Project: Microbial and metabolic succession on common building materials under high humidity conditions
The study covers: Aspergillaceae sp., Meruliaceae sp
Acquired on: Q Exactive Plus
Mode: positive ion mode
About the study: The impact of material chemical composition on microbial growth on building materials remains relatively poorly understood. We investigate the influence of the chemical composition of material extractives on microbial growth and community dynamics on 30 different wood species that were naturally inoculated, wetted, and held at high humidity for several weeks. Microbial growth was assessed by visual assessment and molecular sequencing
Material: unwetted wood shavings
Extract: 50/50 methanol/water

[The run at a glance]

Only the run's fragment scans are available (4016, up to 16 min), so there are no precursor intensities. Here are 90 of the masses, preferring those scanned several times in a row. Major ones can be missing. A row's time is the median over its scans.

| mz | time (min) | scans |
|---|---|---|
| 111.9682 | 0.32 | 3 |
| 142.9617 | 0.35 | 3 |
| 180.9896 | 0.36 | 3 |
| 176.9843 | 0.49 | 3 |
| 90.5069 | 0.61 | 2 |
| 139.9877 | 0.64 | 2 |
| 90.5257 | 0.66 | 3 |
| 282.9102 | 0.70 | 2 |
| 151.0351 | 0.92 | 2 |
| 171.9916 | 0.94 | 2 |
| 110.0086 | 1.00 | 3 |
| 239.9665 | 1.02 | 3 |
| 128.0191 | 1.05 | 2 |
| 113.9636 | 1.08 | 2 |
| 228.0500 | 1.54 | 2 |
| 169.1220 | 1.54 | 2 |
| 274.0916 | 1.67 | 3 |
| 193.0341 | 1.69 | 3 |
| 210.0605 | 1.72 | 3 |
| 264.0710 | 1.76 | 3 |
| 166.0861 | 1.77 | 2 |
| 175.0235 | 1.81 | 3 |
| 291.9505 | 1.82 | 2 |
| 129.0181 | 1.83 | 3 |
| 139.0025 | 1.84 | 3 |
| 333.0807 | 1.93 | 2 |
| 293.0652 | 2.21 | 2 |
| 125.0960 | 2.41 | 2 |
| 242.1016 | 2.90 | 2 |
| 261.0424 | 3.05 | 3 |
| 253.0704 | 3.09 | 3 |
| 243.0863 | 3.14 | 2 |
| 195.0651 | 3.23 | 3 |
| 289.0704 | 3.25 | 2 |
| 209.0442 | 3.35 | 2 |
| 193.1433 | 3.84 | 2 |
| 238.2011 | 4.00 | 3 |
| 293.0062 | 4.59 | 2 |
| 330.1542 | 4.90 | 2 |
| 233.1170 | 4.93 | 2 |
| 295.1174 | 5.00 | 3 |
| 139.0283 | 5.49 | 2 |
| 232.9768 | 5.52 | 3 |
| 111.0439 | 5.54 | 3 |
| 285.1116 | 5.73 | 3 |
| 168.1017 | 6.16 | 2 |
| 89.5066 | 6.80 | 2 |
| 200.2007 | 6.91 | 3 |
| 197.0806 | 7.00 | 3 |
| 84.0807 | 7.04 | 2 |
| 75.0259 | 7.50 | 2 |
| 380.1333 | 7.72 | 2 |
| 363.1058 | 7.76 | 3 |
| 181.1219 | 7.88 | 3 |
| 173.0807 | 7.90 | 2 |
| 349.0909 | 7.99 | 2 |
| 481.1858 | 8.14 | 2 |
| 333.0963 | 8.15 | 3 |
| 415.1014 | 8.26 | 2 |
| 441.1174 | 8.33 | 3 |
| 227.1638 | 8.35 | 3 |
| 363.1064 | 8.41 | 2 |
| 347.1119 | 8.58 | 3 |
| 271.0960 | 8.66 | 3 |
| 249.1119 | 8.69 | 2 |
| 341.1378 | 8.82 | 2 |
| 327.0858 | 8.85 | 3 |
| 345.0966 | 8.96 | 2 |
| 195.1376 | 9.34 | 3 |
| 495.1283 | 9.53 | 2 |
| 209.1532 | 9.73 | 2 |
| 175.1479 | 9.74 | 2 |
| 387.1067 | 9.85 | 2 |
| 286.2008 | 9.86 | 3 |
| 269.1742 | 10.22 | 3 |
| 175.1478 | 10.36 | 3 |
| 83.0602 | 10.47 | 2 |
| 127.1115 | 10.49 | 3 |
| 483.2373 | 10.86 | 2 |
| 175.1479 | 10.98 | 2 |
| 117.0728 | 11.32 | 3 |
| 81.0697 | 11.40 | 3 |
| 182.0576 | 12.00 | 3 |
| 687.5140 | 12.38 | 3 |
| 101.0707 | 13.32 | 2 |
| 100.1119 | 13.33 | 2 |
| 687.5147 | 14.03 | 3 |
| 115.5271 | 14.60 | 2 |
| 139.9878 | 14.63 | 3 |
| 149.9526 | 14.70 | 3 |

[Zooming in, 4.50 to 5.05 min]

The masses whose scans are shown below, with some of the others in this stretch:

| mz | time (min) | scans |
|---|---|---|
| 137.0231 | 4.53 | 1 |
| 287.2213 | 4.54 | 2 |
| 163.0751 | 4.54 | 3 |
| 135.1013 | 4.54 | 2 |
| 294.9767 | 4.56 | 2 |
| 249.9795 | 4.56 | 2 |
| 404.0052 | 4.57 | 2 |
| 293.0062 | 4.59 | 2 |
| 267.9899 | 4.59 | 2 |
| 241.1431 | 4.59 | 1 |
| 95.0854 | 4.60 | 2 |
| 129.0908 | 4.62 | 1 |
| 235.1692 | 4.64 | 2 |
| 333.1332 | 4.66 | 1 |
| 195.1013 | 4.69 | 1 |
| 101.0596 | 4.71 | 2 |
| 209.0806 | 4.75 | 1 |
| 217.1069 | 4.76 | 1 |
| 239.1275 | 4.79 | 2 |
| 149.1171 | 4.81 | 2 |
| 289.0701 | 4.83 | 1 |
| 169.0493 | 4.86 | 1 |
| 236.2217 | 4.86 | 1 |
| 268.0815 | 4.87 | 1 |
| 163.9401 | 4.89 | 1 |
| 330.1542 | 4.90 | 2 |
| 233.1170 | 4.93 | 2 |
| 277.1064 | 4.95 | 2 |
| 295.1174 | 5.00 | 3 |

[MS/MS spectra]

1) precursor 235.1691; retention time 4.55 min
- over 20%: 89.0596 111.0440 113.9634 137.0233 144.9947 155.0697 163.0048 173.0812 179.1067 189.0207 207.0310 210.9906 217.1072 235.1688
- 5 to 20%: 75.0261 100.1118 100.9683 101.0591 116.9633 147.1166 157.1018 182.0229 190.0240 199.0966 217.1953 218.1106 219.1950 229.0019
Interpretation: Best ion formula, uncertain: C15H23O2+. Some main peaks are unassigned, so the spectrum may be mixed.

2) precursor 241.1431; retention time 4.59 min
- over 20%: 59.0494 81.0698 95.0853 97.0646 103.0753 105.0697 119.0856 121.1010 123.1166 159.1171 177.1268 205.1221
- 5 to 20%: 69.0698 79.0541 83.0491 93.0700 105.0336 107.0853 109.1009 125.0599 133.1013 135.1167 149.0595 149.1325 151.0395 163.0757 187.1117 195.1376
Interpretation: Ion formula C13H21O4+; adduct and structure open. Estimated probability 1.00.
Peak assignments: 59.0494 = C3H7O+; 69.0698 = C5H9+; 79.0541 = C6H7+; 81.0698 = C6H9+; 83.0491 = C5H7O+; 93.0700 = C7H9+; 95.0853 = C7H11+; 97.0646 = C6H9O+; 103.0753 = C5H11O2+; 105.0336 = C7H5O+; 105.0697 = C8H9+; 107.0853 = C8H11+; 109.1009 = C8H13+; 119.0856 = C9H11+; 121.1010 = C9H13+; 123.1166 = C9H15+; 125.0599 = C7H9O2+; 133.1013 = C10H13+; 135.1167 = C10H15+; 149.1325 = C11H17+; 159.1171 = C12H15+; 163.0757 = C10H11O2+; 177.1268 = C12H17O+; 187.1117 = C13H15O+; 195.1376 = C12H19O2+; 205.1221 = C13H17O2+

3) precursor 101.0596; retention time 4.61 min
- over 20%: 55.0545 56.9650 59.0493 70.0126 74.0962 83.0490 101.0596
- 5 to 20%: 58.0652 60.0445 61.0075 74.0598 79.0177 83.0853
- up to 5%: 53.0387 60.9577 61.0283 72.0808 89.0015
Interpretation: Ion formula C5H9O2+; adduct and structure open. May be an in-source fragment. Estimated probability 1.00.
Peak assignments: 55.0545 = C4H7+; 59.0493 = C3H7O+; 61.0283 = C2H5O2+; 83.0490 = C5H7O+; 101.0596 = precursor

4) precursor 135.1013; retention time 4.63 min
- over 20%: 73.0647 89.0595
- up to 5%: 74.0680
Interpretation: Ion formula C6H15O3+; adduct and structure open. Estimated probability 1.00. Class: Organooxygen compounds.
Peak assignments: 73.0647 = C4H9O+; 89.0595 = C4H9O2+

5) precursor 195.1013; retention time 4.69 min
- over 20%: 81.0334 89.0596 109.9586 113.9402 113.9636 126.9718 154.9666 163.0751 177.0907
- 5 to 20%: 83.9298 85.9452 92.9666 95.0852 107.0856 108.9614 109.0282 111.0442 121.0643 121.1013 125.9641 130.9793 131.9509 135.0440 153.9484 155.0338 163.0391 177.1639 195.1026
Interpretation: C11H15O3+; most likely C11H14O3 as [M+H]+. No structure assigned. Estimated probability 0.92.
Peak assignments: 81.0334 = C5H5O+; 95.0852 = C7H11+; 107.0856 = C8H11+; 109.0282 = C6H5O2+; 111.0442 = C6H7O2+; 121.0643 = C8H9O+; 121.1013 = C9H13+; 135.0440 = C8H7O2+; 163.0751 = C10H11O2+; 177.0907 = C11H13O2+; 195.1026 = precursor

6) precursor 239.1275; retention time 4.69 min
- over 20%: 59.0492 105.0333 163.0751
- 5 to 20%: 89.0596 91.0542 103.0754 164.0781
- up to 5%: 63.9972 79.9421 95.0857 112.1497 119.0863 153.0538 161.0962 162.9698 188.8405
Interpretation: C13H19O4+; most likely C13H18O4 as [M+H]+. No structure assigned. Estimated probability 0.98.
Candidates for C13H18O4 [M+H]+, with the chance of each: 2-[2-(2-methoxyethoxy)ethoxy]-1-phenylethanone, COCCOCCOCC(=O)c1ccccc1 0.14; 1-(2-hydroxypropoxy)propan-2-yl benzoate, CC(O)COCC(C)OC(=O)c1ccccc1 0.09; not listed 0.77
Peak assignments: 59.0492 = C3H7O+; 89.0596 = C4H9O2+; 91.0542 = C7H7+; 103.0754 = C5H11O2+; 105.0333 = C7H5O+; 119.0863 = C9H11+; 163.0751 = C10H11O2+

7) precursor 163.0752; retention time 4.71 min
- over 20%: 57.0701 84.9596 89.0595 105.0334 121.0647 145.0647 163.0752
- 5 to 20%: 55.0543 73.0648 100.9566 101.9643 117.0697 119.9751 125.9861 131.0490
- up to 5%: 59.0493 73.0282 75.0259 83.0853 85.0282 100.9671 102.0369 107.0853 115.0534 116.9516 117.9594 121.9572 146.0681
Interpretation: Ion formula C10H11O2+; adduct and structure open. May be an in-source fragment. Estimated probability 1.00.
Peak assignments: 55.0543 = C4H7+; 59.0493 = C3H7O+; 73.0282 = C3H5O2+; 85.0282 = C4H5O2+; 105.0334 = C7H5O+; 107.0853 = C8H11+; 115.0534 = C9H7+; 117.0697 = C9H9+; 121.0647 = C8H9O+; 131.0490 = C9H7O+; 145.0647 = C10H9O+; 163.0752 = precursor

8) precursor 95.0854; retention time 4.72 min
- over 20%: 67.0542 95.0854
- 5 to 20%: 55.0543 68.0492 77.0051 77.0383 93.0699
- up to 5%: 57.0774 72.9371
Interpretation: Ion formula C7H11+; adduct and structure open. May be an in-source fragment. Estimated probability 1.00.
Peak assignments: 55.0543 = C4H7+; 67.0542 = C5H7+; 95.0854 = precursor

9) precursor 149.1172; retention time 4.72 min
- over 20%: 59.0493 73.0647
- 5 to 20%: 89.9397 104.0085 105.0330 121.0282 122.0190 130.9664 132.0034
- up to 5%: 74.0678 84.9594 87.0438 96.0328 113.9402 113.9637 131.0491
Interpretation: C7H17O3+; most likely C7H16O3 as [M+H]+. No structure assigned. Estimated probability 0.98. Class: Organooxygen compounds.
Peak assignments: 59.0493 = C3H7O+; 73.0647 = C4H9O+

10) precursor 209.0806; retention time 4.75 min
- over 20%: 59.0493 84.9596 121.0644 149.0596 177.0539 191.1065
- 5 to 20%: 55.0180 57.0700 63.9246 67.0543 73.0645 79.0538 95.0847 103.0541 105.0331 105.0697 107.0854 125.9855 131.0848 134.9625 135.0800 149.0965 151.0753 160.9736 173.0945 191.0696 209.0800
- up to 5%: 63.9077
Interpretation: Ion formula C11H13O4+; adduct and structure open. Estimated probability 0.99.
Peak assignments: 55.0180 = C3H3O+; 57.0700 = C4H9+; 59.0493 = C3H7O+; 67.0543 = C5H7+; 73.0645 = C4H9O+; 79.0538 = C6H7+; 95.0847 = C7H11+; 103.0541 = C8H7+; 105.0331 = C7H5O+; 105.0697 = C8H9+; 107.0854 = C8H11+; 121.0644 = C8H9O+; 131.0848 = C10H11+; 135.0800 = C9H11O+; 149.0596 = C9H9O2+; 151.0753 = C9H11O2+; 177.0539 = C10H9O3+; 191.0696 = C11H11O3+; 209.0800 = precursor

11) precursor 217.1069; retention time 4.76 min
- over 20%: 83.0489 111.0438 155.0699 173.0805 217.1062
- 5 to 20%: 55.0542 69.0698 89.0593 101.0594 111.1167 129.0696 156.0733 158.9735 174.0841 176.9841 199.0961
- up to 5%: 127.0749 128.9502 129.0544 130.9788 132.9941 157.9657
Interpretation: Ion formula C10H17O5+; adduct and structure open. Estimated probability 0.99.
Peak assignments: 55.0542 = C4H7+; 69.0698 = C5H9+; 83.0489 = C5H7O+; 89.0593 = C4H9O2+; 101.0594 = C5H9O2+; 111.0438 = C6H7O2+; 111.1167 = C8H15+; 155.0699 = C8H11O3+; 173.0805 = C8H13O4+; 199.0961 = C10H15O4+; 217.1062 = precursor

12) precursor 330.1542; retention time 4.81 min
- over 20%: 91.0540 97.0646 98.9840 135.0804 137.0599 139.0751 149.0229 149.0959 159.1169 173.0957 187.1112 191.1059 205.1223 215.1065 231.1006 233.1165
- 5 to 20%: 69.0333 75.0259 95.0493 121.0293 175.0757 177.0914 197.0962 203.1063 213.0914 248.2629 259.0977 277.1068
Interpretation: C15H24NO7+; most likely C15H20O7 as [M+NH4]+. No structure assigned. Estimated probability 0.99.
Peak assignments: 69.0333 = C4H5O+; 91.0540 = C7H7+; 95.0493 = C6H7O+; 97.0646 = C6H9O+; 135.0804 = C9H11O+; 137.0599 = C8H9O2+; 139.0751 = C8H11O2+; 149.0229 = C8H5O3+; 149.0959 = C10H13O+; 159.1169 = C12H15+; 173.0957 = C12H13O+; 175.0757 = C11H11O2+; 177.0914 = C11H13O2+; 187.1112 = C13H15O+; 191.1059 = C12H15O2+; 197.0962 = C14H13O+; 203.1063 = C13H15O2+; 205.1223 = C13H17O2+; 213.0914 = C14H13O2+; 215.1065 = C14H15O2+; 231.1006 = C14H15O3+; 233.1165 = C14H17O3+; 277.1068 = C15H17O5+

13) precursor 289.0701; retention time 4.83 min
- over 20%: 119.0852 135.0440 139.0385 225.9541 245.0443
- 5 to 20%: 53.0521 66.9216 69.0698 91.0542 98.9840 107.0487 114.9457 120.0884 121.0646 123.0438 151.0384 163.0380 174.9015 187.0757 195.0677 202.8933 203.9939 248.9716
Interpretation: Ion formula C15H13O6+; adduct and structure open. Estimated probability 0.95.
Candidates, with the chance of each: Epigallocatechin, Oc1cc(O)c2c(c1)OC(c1cc(O)c(O)c(O)c1)C(O)C2 as [M+H-H2O]+ 0.22; Dothideoisoflavanone, O=C1c2c(O)cc(O)cc2OCC1(O)c1ccc(O)cc1 as [M+H]+ 0.07; 3',4',5,7-Tetrahydroxyisoflavanone, O=C1c2c(O)cc(O)cc2OCC1c1ccc(O)c(O)c1 as [M+H]+ 0.05; not listed 0.66
Peak assignments: 91.0542 = C7H7+; 107.0487 = C7H7O+; 121.0646 = C8H9O+; 123.0438 = C7H7O2+; 135.0440 = C8H7O2+; 139.0385 = C7H7O3+; 151.0384 = C8H7O3+; 163.0380 = C9H7O3+; 187.0757 = C12H11O2+; 245.0443 = C13H9O5+

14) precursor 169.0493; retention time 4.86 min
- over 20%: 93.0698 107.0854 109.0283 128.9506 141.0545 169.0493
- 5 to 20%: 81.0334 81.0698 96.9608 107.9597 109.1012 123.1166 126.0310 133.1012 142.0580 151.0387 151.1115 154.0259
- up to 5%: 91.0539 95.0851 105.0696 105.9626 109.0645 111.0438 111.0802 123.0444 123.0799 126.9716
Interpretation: C8H9O4+; most likely C8H8O4 as [M+H]+. No structure assigned. Estimated probability 0.99.
Candidates for C8H8O4 [M+H]+, with the chance of each: 2,6-Dimethoxyquinone, COC1=CC(=O)C=C(OC)C1=O 0.16; 2,5-Dimethoxy-1,4-benzoquinone, COC1=CC(=O)C(OC)=CC1=O 0.10; 4,5-dimethoxycyclohexa-3,5-diene-1,2-dione, COC1=CC(=O)C(=O)C=C1OC 0.04; 3,5-dimethoxycyclohexa-3,5-diene-1,2-dione, COC1=CC(=O)C(=O)C(OC)=C1 0.04; not listed 0.66
Peak assignments: 81.0334 = C5H5O+; 81.0698 = C6H9+; 109.0283 = C6H5O2+; 111.0438 = C6H7O2+; 123.0444 = C7H7O2+; 126.0310 = C6H6O3+•; 141.0545 = C7H9O3+; 151.0387 = C8H7O3+; 154.0259 = C7H6O4+•; 169.0493 = precursor

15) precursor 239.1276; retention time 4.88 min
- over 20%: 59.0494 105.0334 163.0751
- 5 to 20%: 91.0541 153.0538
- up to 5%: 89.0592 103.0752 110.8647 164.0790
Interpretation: C13H19O4+; most likely C13H18O4 as [M+H]+. No structure assigned. Estimated probability 0.99.
Candidates for C13H18O4 [M+H]+, with the chance of each: 2-[2-(2-methoxyethoxy)ethoxy]-1-phenylethanone, COCCOCCOCC(=O)c1ccccc1 0.14; 1-(2-hydroxypropoxy)propan-2-yl benzoate, CC(O)COCC(C)OC(=O)c1ccccc1 0.09; not listed 0.77
Peak assignments: 59.0494 = C3H7O+; 91.0541 = C7H7+; 103.0752 = C5H11O2+; 105.0334 = C7H5O+; 153.0538 = C8H9O3+; 163.0751 = C10H11O2+

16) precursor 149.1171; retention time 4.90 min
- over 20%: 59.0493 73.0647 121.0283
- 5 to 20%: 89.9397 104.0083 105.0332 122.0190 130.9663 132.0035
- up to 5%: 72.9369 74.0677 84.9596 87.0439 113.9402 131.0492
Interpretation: C7H17O3+; most likely C7H16O3 as [M+H]+. No structure assigned. Estimated probability 0.98. Class: Organooxygen compounds.
Peak assignments: 59.0493 = C3H7O+; 73.0647 = C4H9O+

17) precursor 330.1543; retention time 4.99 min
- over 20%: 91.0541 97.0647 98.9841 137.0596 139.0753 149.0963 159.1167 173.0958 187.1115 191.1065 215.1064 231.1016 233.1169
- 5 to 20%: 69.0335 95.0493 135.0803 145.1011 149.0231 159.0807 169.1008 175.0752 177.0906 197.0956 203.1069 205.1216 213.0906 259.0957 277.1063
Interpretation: C15H24NO7+; most likely C15H20O7 as [M+NH4]+. No structure assigned. Estimated probability 0.99.
Peak assignments: 69.0335 = C4H5O+; 91.0541 = C7H7+; 95.0493 = C6H7O+; 97.0647 = C6H9O+; 135.0803 = C9H11O+; 137.0596 = C8H9O2+; 139.0753 = C8H11O2+; 145.1011 = C11H13+; 149.0231 = C8H5O3+; 149.0963 = C10H13O+; 159.0807 = C11H11O+; 159.1167 = C12H15+; 169.1008 = C13H13+; 173.0958 = C12H13O+; 175.0752 = C11H11O2+; 177.0906 = C11H13O2+; 187.1115 = C13H15O+; 191.1065 = C12H15O2+; 197.0956 = C14H13O+; 203.1069 = C13H15O2+; 205.1216 = C13H17O2+; 213.0906 = C14H13O2+; 215.1064 = C14H15O2+; 231.1016 = C14H15O3+; 233.1169 = C14H17O3+; 259.0957 = C15H15O4+; 277.1063 = C15H17O5+

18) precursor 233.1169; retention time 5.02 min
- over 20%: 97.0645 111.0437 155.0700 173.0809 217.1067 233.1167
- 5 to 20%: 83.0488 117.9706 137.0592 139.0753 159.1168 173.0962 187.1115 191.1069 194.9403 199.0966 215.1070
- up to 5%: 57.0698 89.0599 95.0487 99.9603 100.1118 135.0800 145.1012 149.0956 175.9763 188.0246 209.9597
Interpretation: Best ion formula, uncertain: C14H17O3+. This spectrum alone may not be enough to confirm it. Estimated probability 0.72.
Peak assignments: 57.0698 = C4H9+; 83.0488 = C5H7O+; 97.0645 = C6H9O+; 111.0437 = C6H7O2+; 135.0800 = C9H11O+; 137.0592 = C8H9O2+; 139.0753 = C8H11O2+; 149.0956 = C10H13O+; 155.0700 = C8H11O3+; 159.1168 = C12H15+; 173.0962 = C12H13O+; 187.1115 = C13H15O+; 191.1069 = C12H15O2+; 215.1070 = C14H15O2+; 233.1167 = precursor

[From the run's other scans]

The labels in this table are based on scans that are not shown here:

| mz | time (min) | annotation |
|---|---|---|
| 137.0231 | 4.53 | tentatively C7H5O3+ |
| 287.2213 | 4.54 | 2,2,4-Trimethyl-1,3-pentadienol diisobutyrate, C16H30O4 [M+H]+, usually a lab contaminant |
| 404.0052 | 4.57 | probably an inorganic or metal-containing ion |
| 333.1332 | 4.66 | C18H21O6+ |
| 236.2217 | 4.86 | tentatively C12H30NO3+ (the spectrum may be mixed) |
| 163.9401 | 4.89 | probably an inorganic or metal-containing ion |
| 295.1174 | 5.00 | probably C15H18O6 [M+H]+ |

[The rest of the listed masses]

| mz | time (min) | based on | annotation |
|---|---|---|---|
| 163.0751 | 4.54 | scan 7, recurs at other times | C10H11O2+ (perhaps background, or a peak's tail) |
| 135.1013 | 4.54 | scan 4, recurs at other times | C6H15O3+ (perhaps background, or a peak's tail) |
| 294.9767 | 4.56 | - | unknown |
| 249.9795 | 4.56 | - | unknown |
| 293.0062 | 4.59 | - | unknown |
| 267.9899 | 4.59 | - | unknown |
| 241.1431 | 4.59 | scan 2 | C13H21O4+ |
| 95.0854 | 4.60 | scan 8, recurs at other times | C7H11+ (perhaps background, or a peak's tail) |
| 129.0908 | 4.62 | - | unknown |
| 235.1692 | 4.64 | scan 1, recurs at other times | tentatively C15H23O2+ (the spectrum may be mixed) (perhaps background, or a peak's tail) |
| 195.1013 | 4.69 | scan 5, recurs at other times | probably C11H14O3 [M+H]+ (perhaps background, or a peak's tail) |
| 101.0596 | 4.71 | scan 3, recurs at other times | C5H9O2+ (perhaps background, or a peak's tail) |
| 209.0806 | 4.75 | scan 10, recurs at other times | C11H13O4+ (perhaps background, or a peak's tail) |
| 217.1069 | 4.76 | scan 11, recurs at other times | C10H17O5+ (perhaps background, or a peak's tail) |
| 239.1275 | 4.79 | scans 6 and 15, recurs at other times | probably C13H18O4 [M+H]+ (perhaps background, or a peak's tail) |
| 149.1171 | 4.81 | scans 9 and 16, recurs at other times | probably C7H16O3 [M+H]+ (perhaps background, or a peak's tail) |
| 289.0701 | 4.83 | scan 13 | C15H13O6+ |
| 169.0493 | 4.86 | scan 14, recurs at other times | probably C8H8O4 [M+H]+ (perhaps background, or a peak's tail) |
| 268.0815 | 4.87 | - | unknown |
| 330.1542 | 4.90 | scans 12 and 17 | probably C15H20O7 [M+NH4]+ |
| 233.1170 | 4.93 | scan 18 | tentatively C14H17O3+ |
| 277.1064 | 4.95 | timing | probably [M+H-H2O]+ of the molecule that gives 295.1174 (C15H18O6) |

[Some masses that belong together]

- At 5.00 min, 2 masses probably come from one molecule, C15H18O6: 295.1174 [M+H]+ and 277.1064 [M+H-H2O]+.